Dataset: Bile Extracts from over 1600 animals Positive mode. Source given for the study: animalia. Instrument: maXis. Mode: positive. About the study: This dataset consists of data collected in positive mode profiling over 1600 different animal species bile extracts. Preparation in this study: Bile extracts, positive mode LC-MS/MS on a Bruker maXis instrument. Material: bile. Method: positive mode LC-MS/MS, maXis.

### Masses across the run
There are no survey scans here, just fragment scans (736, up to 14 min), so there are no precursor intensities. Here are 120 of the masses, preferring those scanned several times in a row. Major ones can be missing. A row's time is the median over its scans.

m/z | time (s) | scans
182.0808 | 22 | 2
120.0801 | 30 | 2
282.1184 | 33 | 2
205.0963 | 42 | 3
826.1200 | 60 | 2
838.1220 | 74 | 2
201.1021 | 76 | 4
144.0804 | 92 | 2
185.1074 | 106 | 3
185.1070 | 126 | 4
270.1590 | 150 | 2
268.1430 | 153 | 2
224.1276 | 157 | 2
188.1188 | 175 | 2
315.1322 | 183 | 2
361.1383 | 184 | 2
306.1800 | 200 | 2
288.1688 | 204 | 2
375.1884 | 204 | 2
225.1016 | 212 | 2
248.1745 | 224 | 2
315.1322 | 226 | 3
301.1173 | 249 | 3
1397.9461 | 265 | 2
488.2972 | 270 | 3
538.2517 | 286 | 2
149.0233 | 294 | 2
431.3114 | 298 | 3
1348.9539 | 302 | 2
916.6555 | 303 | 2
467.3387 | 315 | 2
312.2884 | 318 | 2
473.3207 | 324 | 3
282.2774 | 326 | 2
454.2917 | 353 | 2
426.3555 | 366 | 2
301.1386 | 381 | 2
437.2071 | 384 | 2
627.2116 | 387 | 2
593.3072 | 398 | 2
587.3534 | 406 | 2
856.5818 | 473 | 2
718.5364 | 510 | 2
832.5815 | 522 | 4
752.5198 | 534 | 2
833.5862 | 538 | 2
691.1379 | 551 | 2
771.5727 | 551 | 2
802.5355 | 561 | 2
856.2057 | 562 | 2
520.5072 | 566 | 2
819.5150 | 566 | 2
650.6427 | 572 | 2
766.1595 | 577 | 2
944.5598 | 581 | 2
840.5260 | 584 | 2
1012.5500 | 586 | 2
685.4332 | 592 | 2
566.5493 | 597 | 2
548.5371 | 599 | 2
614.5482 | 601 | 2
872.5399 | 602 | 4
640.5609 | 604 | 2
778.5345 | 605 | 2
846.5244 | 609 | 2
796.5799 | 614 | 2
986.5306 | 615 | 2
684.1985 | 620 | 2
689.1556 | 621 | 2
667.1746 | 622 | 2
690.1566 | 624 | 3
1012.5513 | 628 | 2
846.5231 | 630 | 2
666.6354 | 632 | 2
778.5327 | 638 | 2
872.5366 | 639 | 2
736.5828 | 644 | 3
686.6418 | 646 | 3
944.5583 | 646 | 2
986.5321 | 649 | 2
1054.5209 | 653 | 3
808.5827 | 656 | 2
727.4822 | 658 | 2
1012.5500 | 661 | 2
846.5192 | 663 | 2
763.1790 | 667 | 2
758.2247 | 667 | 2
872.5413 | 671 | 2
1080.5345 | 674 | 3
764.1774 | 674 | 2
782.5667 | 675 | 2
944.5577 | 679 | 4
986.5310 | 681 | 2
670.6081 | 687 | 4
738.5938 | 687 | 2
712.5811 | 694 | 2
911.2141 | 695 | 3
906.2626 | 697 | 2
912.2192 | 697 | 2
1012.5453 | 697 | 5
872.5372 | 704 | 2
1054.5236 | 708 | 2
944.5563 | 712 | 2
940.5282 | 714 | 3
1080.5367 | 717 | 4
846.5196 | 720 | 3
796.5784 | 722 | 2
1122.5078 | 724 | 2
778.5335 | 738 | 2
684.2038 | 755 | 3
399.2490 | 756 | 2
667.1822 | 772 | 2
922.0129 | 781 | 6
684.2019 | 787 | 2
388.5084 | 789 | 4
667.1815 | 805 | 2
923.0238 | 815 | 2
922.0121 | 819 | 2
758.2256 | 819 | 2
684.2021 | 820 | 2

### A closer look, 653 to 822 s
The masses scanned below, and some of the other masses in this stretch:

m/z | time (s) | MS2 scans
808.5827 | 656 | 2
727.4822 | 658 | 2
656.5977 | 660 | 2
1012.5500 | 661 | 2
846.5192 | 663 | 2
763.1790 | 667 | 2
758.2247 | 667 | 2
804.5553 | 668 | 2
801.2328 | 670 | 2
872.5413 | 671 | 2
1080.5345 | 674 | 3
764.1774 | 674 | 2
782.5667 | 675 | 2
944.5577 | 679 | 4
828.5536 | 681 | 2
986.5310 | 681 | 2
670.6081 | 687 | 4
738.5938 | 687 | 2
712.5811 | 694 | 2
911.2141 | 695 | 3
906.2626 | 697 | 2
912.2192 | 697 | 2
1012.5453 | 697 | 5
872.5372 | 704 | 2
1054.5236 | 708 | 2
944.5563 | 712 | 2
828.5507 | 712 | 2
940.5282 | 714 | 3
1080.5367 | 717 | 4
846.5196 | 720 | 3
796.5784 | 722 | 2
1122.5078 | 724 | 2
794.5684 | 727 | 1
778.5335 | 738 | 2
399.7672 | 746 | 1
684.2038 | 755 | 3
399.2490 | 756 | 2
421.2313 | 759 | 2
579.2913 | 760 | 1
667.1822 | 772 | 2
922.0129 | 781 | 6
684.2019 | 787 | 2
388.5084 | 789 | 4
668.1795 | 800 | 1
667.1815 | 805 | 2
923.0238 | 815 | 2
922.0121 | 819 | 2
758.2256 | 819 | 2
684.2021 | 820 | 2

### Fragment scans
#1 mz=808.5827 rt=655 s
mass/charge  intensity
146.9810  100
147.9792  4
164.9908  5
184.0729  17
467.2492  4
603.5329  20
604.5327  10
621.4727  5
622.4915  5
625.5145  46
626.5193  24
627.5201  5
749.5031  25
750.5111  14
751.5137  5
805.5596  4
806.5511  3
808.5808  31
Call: Composition C44H84NNaO8P+; not identified further. Class: Glycerophospholipids.
Annotated peaks: 808.5808 C44H84NNaO8P+ precursor; 749.5031 C41H75NaO8P+ loss of C3H9N; 626.5193 C35H74NNaO4P+ loss of C9H10O4; 467.2492 C23H41NaO6P+; 164.9908 C2H7NaO5P+; 146.9810 C2H5NaO4P+

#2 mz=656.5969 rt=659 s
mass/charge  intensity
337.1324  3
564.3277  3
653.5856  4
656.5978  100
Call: Best ion formula, uncertain: C41H79NNaO3+. Another ion of the same compound would help confirm this.

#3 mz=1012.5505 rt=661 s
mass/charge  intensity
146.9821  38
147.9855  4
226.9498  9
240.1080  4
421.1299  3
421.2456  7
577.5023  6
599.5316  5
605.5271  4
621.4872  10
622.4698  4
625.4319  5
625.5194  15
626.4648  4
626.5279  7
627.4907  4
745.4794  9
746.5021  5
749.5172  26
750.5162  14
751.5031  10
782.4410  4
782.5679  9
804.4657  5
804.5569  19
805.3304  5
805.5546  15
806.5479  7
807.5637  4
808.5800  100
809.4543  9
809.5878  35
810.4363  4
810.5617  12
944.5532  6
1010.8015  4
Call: Best ion formula, uncertain: C53H84NNaO14P+.
Annotated peaks: 240.1080 C8H18NO7+; 146.9821 C2H5NaO4P+
Structure candidates for C53H84NO14P [M+Na]+, most likely first: Ridaforolimus, COC1CC2CCC(C)C(O)(O2)C(=O)C(=O)N2CCCCC2C(=O)OC(C(C)CC2CCC(OP(C)(C)=O)C(OC)C2)CC(=O)C(C)C=C(C)C(O)C(OC)C(=O)C(C)CC(C)C=CC=CC=C1C (47%); not listed (53%)

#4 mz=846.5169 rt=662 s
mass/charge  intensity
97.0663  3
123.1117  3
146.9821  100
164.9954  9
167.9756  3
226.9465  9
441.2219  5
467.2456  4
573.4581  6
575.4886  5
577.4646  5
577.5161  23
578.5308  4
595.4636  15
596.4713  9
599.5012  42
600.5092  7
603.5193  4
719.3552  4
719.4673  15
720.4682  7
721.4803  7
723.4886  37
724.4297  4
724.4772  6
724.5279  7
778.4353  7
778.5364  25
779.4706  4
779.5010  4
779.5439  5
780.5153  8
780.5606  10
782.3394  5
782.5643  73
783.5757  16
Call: Best ion formula, uncertain: C45H78NNaO10P+. Another ion of the same compound would help confirm this.
Annotated peaks: 578.5308 C40H68NO+; 146.9821 C2H5NaO4P+

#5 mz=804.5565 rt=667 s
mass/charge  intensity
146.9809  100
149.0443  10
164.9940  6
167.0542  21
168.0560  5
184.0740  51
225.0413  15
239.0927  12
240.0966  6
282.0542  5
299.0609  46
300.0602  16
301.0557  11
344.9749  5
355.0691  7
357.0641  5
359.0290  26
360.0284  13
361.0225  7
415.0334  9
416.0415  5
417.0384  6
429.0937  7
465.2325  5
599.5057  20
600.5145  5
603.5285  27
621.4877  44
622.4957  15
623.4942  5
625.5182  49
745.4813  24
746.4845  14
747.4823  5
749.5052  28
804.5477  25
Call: Best ion formula, uncertain: C46H79NO8P+. This scan alone may not settle the call.
Annotated peaks: 804.5477 C46H79NO8P+ precursor; 749.5052 C43H74O8P+ loss of C3H5N; 745.4813 C43H70O8P+ loss of C3H9N; 599.5057 C39H67O4+; 300.0602 C12H15NO6P+; 164.9940 C4H6O5P+; 149.0443 C5H9O5+

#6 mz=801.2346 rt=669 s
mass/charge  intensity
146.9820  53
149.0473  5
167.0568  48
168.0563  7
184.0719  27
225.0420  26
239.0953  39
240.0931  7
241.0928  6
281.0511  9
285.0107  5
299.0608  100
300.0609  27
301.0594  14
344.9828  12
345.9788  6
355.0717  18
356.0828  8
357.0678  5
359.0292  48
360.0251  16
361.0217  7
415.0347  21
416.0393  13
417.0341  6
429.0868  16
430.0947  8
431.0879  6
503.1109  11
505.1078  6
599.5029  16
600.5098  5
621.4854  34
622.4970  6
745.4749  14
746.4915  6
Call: Likely siloxane background ion.

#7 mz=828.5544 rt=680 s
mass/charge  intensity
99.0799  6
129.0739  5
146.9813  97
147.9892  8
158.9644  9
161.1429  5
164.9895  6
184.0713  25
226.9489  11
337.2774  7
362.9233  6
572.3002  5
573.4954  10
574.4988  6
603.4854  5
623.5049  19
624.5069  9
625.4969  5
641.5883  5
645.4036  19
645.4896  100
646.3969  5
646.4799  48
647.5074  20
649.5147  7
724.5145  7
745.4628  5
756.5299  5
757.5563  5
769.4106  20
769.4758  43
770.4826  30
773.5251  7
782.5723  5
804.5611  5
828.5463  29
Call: Composition C46H80NNaO8P+; not identified further.
Annotated peaks: 828.5463 C46H80NNaO8P+ precursor; 769.4758 C43H71NaO8P+ loss of C3H9N; 645.4896 C43H65O4+; 641.5883 C43H77O3+ loss of C3H3NNaO5P; 623.5049 C41H67O4+; 146.9813 C2H5NaO4P+; 99.0799 C6H11O+

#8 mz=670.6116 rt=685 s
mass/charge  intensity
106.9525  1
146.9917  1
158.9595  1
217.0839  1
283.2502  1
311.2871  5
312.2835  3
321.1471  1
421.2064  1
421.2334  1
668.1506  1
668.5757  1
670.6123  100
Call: Best ion formula, uncertain: C44H80NO3+. This scan alone may not settle the call.

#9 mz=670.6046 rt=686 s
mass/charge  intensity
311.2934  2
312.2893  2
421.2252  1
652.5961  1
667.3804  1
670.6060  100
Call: Likely inorganic or metal-containing ion. This scan alone may not settle the call.

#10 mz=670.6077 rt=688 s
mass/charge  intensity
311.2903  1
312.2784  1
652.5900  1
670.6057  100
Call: Best ion formula, uncertain: C44H80NO3+. This scan alone may not settle the call.

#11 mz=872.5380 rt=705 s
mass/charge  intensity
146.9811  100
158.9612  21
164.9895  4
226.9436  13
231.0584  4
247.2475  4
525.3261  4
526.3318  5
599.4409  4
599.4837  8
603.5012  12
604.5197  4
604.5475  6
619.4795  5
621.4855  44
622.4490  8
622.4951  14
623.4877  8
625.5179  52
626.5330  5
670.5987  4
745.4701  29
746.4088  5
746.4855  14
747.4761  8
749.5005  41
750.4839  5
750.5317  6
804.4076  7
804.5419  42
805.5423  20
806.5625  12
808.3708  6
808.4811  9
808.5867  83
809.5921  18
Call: Best ion formula, uncertain: C47H80NNaO10P+. Another ion of the same compound would help confirm this.

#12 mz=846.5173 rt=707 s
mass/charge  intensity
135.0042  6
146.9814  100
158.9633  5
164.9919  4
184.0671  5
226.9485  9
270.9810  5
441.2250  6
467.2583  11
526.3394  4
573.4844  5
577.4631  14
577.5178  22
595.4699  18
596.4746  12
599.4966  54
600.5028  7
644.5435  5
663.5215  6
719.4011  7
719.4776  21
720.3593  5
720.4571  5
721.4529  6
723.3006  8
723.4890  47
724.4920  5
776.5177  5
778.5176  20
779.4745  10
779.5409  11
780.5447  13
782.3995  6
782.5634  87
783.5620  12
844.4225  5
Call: Best ion formula, uncertain: C45H78NNaO10P+. Another ion of the same compound would help confirm this.
Annotated peaks: 779.4745 C41H73NaO10P+ loss of C4H5N; 270.9810 C4H9NaO10P+; 146.9814 C2H5NaO4P+; 135.0042 C5H4NaO3+

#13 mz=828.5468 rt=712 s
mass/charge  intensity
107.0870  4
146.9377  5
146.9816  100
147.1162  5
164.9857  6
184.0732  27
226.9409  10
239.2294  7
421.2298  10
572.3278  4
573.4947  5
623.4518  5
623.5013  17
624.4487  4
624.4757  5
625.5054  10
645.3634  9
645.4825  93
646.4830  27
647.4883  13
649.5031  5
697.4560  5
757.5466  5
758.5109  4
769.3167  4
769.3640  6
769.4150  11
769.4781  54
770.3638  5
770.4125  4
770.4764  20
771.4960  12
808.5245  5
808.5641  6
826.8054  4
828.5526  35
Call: Composition C46H80NNaO8P+; not identified further. Class: Glycerophospholipids.
Annotated peaks: 828.5526 C46H80NNaO8P+ precursor; 771.4960 C43H73NaO8P+ loss of C3H7N; 770.4764 C42H70NNaO8P+ loss of C4H10; 769.4781 C43H71NaO8P+ loss of C3H9N; 697.4560 C40H67NaO6P+ loss of C6H13NO2; 572.3278 C27H52NNaO8P+; 147.1162 C11H15+; 146.9816 C2H5NaO4P+

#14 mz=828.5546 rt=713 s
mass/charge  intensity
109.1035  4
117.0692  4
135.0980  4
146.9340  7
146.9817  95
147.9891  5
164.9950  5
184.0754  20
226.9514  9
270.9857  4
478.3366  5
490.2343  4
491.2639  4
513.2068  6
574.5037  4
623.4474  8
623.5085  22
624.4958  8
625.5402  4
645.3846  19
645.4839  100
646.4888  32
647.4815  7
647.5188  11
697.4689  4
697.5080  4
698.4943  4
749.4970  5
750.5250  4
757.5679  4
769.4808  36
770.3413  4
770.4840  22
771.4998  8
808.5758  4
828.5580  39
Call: Composition C46H80NNaO8P+; not identified further. Class: Glycerophospholipids.
Annotated peaks: 828.5580 C46H80NNaO8P+ precursor; 769.4808 C43H71NaO8P+ loss of C3H9N; 623.5085 C36H73NaO4P+; 184.0754 C12H10NO+; 146.9817 C2H5NaO4P+; 117.0692 C9H9+

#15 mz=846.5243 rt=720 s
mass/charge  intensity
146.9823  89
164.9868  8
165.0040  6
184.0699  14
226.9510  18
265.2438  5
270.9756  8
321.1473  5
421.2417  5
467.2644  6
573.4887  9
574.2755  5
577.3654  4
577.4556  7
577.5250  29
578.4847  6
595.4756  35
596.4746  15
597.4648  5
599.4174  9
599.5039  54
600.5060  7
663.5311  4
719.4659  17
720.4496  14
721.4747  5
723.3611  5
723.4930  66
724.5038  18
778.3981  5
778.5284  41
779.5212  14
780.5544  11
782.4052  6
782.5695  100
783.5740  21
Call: Best ion formula, uncertain: C45H78NNaO10P+. Another ion of the same compound would help confirm this.
Annotated peaks: 577.5250 C39H70NaO+; 165.0040 C4H5O7+; 146.9823 C2H5NaO4P+

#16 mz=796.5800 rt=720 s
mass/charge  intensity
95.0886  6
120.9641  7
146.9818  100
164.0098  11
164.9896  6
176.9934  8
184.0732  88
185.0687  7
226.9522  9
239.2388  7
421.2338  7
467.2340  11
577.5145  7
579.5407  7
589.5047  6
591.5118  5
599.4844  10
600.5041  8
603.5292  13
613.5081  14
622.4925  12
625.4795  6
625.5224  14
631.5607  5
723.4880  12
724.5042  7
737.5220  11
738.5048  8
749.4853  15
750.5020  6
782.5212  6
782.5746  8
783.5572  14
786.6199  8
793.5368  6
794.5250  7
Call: Best ion formula, uncertain: C45H83NO8P+.
Annotated peaks: 738.5048 C41H73NO8P+ loss of C4H10; 723.4880 C41H72O8P+ loss of C4H11N; 625.5224 C41H69O4+; 625.4795 C33H70O8P+ loss of C12H13N; 622.4925 C37H69NO4P+ loss of C8H14O4; 591.5118 C34H72O5P+; 577.5145 C37H69O4+; 184.0732 C5H15NO4P+; 176.9934 C5H6O5P+; 164.0098 C4H7NO4P+

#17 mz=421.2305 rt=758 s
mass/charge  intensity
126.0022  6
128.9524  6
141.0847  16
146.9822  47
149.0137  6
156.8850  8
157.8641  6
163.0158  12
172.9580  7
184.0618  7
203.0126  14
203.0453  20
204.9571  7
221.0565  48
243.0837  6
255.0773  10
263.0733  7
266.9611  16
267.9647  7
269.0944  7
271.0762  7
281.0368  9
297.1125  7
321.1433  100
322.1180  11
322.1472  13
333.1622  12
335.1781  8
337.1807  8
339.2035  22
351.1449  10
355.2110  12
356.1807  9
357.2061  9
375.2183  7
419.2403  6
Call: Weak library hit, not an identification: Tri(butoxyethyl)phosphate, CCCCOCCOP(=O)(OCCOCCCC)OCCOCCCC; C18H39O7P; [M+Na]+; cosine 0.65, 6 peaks.

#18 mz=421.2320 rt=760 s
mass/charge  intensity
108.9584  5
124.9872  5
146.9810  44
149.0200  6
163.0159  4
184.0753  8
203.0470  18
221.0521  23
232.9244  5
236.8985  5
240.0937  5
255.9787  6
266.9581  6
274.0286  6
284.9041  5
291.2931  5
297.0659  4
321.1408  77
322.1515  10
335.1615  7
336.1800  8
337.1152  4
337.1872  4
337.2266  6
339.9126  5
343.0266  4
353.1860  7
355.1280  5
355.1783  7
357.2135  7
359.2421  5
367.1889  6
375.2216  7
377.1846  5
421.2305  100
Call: [M+Na]+ of C18H39O7P; best candidate, uncertain: Tri(butoxyethyl)phosphate, CCCCOCCOP(=O)(OCCOCCCC)OCCOCCCC. Class: Organic phosphoric acids and derivatives.
Annotated peaks: 421.2305 C18H39NaO7P+ precursor; 357.2135 C17H35NaO4P+ loss of CH2O2 + H2O; 321.1408 C12H27NaO6P+ loss of C6H12O; 146.9810 C2H5NaO4P+
Structure candidates for C18H39O7P [M+Na]+, most likely first: Tri(butoxyethyl)phosphate, CCCCOCCOP(=O)(OCCOCCCC)OCCOCCCC (64%); not listed (36%)

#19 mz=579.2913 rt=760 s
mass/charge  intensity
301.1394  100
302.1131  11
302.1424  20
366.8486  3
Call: Composition C32H44NaO8+; not identified further.
Annotated peaks: 301.1394 C16H22NaO4+

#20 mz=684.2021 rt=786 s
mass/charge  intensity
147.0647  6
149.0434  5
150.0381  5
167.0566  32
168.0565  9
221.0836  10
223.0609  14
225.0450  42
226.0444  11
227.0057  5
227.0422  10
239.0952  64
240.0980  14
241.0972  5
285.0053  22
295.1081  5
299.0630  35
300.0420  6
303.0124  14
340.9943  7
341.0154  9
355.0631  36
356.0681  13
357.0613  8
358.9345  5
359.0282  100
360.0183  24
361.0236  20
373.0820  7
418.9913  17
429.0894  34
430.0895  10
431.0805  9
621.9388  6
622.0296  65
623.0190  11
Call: Likely siloxane background ion. This scan alone may not settle the call.

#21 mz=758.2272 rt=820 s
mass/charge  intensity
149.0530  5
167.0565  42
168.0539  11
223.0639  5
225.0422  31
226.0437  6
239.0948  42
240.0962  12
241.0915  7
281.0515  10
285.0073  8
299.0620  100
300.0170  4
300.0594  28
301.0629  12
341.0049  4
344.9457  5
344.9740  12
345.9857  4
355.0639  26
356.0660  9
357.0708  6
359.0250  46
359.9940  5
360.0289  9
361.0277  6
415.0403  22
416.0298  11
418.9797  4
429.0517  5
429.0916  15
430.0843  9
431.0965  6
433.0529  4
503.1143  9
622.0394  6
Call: Likely siloxane background ion.

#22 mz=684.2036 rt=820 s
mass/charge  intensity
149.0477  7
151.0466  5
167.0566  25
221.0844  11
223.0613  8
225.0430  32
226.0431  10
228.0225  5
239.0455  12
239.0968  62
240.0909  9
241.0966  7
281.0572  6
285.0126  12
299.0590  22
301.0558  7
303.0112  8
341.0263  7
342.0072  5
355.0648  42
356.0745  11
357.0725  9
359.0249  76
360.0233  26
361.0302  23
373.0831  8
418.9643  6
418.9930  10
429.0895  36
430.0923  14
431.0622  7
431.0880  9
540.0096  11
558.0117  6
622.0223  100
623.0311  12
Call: Likely siloxane background ion.

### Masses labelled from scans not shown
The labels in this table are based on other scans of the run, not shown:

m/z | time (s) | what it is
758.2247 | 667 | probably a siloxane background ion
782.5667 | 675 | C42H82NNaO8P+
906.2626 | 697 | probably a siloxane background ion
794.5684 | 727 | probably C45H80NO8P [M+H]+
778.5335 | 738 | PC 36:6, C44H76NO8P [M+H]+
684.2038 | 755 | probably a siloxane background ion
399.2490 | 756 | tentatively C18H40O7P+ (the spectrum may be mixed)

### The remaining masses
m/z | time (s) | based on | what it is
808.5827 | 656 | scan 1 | C44H84NNaO8P+
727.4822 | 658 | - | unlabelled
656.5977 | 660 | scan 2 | tentatively C41H79NNaO3+
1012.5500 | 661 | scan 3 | tentatively C53H84NNaO14P+
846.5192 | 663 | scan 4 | tentatively C45H78NNaO10P+
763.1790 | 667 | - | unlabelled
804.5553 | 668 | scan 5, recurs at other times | tentatively C46H79NO8P+ (perhaps background, or a peak's tail)
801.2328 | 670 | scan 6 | probably a siloxane background ion
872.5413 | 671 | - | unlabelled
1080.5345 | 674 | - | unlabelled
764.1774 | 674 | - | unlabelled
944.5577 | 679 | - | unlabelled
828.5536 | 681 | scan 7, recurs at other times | C46H80NNaO8P+ (perhaps background, or a peak's tail)
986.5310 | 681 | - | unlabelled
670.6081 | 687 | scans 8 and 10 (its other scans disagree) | tentatively C44H80NO3+
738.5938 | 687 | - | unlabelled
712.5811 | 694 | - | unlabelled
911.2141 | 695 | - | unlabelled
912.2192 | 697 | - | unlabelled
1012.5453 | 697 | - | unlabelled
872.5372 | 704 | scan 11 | tentatively C47H80NNaO10P+
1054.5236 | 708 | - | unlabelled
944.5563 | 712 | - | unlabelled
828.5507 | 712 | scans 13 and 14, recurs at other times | C46H80NNaO8P+ (perhaps background, or a peak's tail)
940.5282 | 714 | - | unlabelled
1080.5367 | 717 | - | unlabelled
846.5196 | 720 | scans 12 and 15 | tentatively C45H78NNaO10P+
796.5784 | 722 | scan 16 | tentatively C45H83NO8P+
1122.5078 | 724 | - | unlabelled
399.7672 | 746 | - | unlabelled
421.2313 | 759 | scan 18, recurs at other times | tentatively Tri(butoxyethyl)phosphate, C18H39O7P [M+Na]+, usually a lab contaminant (perhaps background, or a peak's tail)
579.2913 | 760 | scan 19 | C32H44NaO8+
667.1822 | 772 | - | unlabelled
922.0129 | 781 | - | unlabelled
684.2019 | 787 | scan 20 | probably a siloxane background ion
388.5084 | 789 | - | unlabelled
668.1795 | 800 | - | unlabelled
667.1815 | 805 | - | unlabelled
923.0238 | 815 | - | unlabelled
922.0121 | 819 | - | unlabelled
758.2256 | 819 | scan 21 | probably a siloxane background ion
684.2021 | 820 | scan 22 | probably a siloxane background ion